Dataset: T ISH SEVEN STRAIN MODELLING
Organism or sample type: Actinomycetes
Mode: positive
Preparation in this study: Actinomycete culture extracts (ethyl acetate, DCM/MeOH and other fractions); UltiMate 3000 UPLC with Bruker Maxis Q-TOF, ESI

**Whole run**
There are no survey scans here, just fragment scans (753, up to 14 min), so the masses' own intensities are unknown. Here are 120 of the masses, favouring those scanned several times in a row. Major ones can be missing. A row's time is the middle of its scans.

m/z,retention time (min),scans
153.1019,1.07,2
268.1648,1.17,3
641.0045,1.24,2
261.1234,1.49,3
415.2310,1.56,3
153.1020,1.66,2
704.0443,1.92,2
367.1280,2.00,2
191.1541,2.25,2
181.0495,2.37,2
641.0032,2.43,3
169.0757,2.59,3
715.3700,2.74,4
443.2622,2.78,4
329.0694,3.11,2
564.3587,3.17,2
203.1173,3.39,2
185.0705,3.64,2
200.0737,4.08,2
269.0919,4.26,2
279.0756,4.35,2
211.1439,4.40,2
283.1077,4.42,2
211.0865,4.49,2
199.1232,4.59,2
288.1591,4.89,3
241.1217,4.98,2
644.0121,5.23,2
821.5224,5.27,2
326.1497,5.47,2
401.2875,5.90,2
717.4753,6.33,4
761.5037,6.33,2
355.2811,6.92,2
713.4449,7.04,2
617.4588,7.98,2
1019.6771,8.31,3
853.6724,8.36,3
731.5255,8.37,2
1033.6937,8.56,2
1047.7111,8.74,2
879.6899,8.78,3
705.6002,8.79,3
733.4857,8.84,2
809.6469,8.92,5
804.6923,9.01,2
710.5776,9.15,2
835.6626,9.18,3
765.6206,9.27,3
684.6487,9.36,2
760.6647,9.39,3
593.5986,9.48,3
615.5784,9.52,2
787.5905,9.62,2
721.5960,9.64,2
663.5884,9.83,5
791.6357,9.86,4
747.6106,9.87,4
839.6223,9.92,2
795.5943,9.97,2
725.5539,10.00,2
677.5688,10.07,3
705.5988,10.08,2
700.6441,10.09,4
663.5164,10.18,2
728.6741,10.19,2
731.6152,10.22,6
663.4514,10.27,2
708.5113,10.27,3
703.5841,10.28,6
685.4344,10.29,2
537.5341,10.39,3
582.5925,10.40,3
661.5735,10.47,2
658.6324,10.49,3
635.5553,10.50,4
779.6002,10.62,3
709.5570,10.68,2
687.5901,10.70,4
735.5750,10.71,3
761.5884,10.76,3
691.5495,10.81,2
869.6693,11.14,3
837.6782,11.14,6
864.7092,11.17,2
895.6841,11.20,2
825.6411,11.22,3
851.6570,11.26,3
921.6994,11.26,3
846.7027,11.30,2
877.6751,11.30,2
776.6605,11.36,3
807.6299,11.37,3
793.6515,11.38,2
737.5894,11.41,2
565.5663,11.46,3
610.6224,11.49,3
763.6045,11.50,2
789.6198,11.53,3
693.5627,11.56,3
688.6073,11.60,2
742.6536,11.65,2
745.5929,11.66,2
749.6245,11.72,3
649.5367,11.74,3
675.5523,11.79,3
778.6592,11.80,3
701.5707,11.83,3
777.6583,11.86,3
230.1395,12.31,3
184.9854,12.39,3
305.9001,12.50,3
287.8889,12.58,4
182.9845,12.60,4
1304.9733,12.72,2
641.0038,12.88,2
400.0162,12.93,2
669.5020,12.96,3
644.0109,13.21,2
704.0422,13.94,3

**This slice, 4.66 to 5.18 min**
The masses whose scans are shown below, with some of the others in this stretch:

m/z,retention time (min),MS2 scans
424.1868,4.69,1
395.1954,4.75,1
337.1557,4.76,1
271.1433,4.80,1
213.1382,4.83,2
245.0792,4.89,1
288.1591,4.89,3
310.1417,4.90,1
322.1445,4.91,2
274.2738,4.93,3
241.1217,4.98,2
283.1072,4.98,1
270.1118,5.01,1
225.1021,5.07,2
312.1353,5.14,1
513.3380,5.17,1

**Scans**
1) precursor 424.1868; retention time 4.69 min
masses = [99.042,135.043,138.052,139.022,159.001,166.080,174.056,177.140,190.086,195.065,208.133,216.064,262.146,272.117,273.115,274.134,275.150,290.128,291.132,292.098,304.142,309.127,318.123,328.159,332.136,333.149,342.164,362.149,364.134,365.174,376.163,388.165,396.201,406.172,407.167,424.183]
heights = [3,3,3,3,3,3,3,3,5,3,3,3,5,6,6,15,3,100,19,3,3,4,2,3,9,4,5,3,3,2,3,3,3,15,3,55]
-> C23H26N3O5+; most likely C23H25N3O5 as [M+H]+. No structure assigned.
Peak formulas, by exact mass:
  m/z 424.183 C23H26N3O5+ (precursor)
  m/z 406.172 C23H24N3O4+ (H2O lost)
  m/z 290.128 C18H16N3O+
  m/z 274.134 C18H16N3+
  m/z 272.117 C18H14N3+
  m/z 190.086 C11H12NO2+

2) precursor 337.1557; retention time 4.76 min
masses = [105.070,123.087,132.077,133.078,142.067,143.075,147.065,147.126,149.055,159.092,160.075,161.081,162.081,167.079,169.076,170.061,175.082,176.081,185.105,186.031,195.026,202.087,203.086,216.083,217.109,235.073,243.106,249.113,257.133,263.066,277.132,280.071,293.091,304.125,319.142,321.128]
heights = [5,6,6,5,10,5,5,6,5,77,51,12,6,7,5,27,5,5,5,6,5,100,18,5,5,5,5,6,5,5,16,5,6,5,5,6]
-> C20H21N2O3+; most likely C20H20N2O3 as [M+H]+. No structure assigned.
Peak formulas, by exact mass:
  m/z 319.142 C20H19N2O2+ (H2O lost)
  m/z 293.091 C17H13N2O3+ (C3H8 lost)
  m/z 277.132 C18H17N2O+ (C2H4O2 lost)
  m/z 235.073 C16H11O2+
  m/z 203.086 C16H11+
  m/z 202.087 C12H12NO2+
  m/z 170.061 C11H8NO+
  m/z 169.076 C11H9N2+
  m/z 160.075 C10H10NO+
  m/z 159.092 C10H11N2+
  m/z 105.070 C8H9+
Structure candidates for C20H20N2O3 [M+H]+, most likely first:
  COC(=O)C(Cc1c[nH]c2ccccc12)NC(=O)Cc1ccccc1 (0.15)
  other (0.85)

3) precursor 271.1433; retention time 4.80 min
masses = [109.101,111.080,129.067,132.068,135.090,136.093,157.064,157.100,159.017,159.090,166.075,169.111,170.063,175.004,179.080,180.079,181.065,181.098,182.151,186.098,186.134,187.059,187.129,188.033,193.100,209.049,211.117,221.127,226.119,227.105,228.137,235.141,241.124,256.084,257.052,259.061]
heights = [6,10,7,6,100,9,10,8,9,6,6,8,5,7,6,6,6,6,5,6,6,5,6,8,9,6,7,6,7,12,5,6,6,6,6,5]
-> Formula candidates: C16H19N2O2+ 0.59. Top candidate: [M+H]+ of C16H18N2O2. Under C16H19N2O2+: peaks explained: 228.137 C15H18NO+, 227.105 C15H15O2+, 221.127 C12H17N2O2+, 193.100 C15H13+, 181.065 C13H9O+, 180.079 C13H10N+, 179.080 C9H11N2O2+, 159.090 C10H11N2+, 157.100 C12H13+, 157.064 C11H9O+, 135.090 C8H11N2+, 129.067 C5H9N2O2+, 111.080 C7H11O+, 109.101 C8H13+. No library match.

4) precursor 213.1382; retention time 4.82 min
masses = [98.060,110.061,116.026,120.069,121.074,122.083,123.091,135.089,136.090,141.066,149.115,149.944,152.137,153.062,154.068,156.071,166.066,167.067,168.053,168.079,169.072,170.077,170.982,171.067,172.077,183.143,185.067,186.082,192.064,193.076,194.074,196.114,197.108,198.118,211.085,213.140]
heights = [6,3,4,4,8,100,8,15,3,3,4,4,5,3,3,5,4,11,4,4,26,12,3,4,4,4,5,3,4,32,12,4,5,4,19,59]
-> C14H17N2+; most likely C14H16N2 as [M+H]+. No structure assigned.

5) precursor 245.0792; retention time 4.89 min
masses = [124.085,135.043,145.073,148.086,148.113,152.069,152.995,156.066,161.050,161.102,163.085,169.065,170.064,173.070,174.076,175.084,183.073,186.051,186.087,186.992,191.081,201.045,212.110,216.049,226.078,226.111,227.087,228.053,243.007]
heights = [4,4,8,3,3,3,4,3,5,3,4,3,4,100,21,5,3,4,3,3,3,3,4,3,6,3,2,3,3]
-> Formula candidates: C9H14ClN4O2+ 0.10. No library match.

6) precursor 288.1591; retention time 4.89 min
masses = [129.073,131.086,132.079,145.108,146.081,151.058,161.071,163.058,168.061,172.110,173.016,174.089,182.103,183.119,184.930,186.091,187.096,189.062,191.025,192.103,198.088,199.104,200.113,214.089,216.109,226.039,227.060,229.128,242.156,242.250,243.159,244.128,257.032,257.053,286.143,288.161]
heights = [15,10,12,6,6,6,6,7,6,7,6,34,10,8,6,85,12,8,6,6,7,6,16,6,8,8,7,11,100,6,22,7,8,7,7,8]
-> Composition C17H22NO3+; not identified further. A better scan would help confirm this.

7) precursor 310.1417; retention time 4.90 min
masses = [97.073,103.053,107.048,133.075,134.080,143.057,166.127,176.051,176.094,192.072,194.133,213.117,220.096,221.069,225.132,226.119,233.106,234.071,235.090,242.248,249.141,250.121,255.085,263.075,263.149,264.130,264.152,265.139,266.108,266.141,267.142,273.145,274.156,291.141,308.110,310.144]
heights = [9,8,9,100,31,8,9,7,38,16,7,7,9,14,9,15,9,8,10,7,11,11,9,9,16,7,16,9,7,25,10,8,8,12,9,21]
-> Composition C17H21NNaO3+; not identified further. Another ion of the same compound would help confirm this.

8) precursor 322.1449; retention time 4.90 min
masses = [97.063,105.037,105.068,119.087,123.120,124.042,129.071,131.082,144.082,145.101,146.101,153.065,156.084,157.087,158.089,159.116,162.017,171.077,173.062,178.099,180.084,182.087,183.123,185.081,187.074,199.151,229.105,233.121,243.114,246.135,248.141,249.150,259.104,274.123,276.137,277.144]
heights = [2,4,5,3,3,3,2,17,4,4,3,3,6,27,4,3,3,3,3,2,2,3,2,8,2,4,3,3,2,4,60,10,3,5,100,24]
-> Formula candidates: C12H24N3O5S+ 0.11. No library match.

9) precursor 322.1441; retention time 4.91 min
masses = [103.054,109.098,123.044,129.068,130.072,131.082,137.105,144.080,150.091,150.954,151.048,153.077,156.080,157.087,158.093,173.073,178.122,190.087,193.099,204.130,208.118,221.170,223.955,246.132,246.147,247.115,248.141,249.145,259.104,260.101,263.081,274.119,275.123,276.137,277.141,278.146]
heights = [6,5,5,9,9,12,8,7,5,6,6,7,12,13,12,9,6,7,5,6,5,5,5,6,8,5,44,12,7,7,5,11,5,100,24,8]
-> Losses from the precursor: CH2O2 to 276.137. Low-mass fragments fit 103.054 C8H7+. Formula: undetermined. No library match.

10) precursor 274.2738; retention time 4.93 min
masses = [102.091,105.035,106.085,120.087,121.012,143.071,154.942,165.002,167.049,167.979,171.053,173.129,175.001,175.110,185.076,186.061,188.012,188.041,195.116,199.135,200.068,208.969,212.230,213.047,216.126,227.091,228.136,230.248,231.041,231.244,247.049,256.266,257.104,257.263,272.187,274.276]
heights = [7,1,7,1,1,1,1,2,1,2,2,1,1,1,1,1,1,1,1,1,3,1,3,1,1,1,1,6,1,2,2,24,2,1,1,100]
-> C16H36NO2+; most likely C16H35NO2 as [M+H]+. No structure assigned.

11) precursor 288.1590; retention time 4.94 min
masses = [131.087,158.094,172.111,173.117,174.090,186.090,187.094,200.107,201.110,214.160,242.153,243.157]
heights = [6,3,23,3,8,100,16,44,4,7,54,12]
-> C17H22NO3+; most likely C17H21NO3 as [M+H]+. No structure assigned.
Peak formulas, by exact mass:
  m/z 242.153 C16H20NO+ (CH2O2 lost)
  m/z 214.160 C15H20N+ (C2H2O3 lost)
  m/z 200.107 C13H14NO+ (C4H8O2 lost)
  m/z 186.090 C12H12NO+
  m/z 174.090 C11H12NO+
  m/z 172.111 C12H14N+

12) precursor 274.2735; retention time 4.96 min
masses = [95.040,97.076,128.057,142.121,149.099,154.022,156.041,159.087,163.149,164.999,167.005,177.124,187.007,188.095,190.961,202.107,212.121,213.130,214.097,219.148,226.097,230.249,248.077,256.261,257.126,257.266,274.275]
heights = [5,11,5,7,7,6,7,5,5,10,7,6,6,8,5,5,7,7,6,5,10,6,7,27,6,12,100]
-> Best ion formula, uncertain: C16H36NO2+.

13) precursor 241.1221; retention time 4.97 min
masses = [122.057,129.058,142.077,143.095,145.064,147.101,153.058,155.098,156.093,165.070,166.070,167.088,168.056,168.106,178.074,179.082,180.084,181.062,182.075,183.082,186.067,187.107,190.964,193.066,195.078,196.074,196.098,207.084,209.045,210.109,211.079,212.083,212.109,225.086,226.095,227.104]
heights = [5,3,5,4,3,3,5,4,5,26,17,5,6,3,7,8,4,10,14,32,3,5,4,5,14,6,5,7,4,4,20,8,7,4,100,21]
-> Best ion formula, uncertain: C16H17O2+. Much of the strong signal is not assigned to this ion.

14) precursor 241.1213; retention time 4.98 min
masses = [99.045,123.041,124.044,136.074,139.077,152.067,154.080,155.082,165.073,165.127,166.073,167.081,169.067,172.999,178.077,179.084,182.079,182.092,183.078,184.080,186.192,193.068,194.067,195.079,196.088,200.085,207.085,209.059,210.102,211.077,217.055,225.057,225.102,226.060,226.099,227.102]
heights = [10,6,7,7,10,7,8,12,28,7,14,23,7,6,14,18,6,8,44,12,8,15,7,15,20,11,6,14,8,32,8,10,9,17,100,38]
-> Best ion formula, uncertain: C16H17O2+. Much of the strong signal is not assigned to this ion.

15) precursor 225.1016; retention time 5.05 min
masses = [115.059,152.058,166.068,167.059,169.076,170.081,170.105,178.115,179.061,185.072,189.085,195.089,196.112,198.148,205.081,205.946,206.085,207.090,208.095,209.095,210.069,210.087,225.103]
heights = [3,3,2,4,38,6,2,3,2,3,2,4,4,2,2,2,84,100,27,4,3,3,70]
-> Best ion formula, uncertain: C14H13N2O+. This spectrum alone may not be enough to confirm it.
Peak formulas, by exact mass:
  m/z 225.103 C14H13N2O+ (precursor)
  m/z 207.090 C14H11N2+ (H2O lost)
  m/z 169.076 C11H9N2+ (C3H4O lost)
  m/z 167.059 C11H7N2+ (C3H6O lost)

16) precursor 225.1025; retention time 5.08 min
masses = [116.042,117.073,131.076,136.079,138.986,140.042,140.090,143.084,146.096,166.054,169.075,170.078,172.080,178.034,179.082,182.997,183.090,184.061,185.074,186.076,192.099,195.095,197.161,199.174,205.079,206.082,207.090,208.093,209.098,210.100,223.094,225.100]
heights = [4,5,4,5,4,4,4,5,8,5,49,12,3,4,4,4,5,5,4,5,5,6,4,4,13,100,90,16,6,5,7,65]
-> Best ion formula, uncertain: C14H13N2O+. This spectrum alone may not be enough to confirm it.
Peak formulas, by exact mass:
  m/z 207.090 C14H11N2+ (H2O lost)
  m/z 183.090 C12H11N2+ (C2H2O lost)
  m/z 169.075 C11H9N2+ (C3H4O lost)
  m/z 143.084 C11H11+ (C3H2N2O lost)

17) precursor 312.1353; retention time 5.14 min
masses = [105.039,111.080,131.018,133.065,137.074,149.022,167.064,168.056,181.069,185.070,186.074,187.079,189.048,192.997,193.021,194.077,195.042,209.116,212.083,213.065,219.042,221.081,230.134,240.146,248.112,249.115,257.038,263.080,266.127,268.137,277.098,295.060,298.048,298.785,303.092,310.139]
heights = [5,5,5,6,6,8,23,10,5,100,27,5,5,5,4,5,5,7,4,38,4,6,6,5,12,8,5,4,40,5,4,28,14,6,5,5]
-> Best ion formula, uncertain: C17H18N3O3+.
Peak formulas, by exact mass:
  m/z 277.098 C17H13N2O2+ (H2O + NH3 lost)
  m/z 266.127 C16H16N3O+ (CH2O2 lost)
  m/z 263.080 C16H11N2O2+
  m/z 213.065 C12H9N2O2+ (C5H9NO lost)
  m/z 185.070 C11H9N2O+
  m/z 133.065 C9H9O+
  m/z 111.080 C7H11O+

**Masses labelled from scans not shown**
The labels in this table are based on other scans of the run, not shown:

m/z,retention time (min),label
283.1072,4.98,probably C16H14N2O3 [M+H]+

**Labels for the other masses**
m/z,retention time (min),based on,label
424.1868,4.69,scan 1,probably C23H25N3O5 [M+H]+
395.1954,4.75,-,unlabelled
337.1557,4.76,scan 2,probably C20H20N2O3 [M+H]+
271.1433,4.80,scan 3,unlabelled
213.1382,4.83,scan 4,probably C14H16N2 [M+H]+
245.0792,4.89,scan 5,unlabelled
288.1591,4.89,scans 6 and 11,probably C17H21NO3 [M+H]+
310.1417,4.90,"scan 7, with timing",probably [M+Na]+ of the molecule that gives 288.1591 (C17H21NO3)
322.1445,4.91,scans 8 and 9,unlabelled
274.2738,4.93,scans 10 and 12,probably C16H35NO2 [M+H]+
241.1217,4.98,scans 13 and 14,tentatively C16H17O2+ (the spectrum may be mixed)
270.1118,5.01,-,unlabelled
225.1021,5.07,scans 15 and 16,tentatively C14H13N2O+
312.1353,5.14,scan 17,tentatively C17H18N3O3+
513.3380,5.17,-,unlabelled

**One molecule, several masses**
- At 4.89 min, 2 masses probably come from one molecule, C17H21NO3: 288.1591 [M+H]+ and 310.1417 [M+Na]+.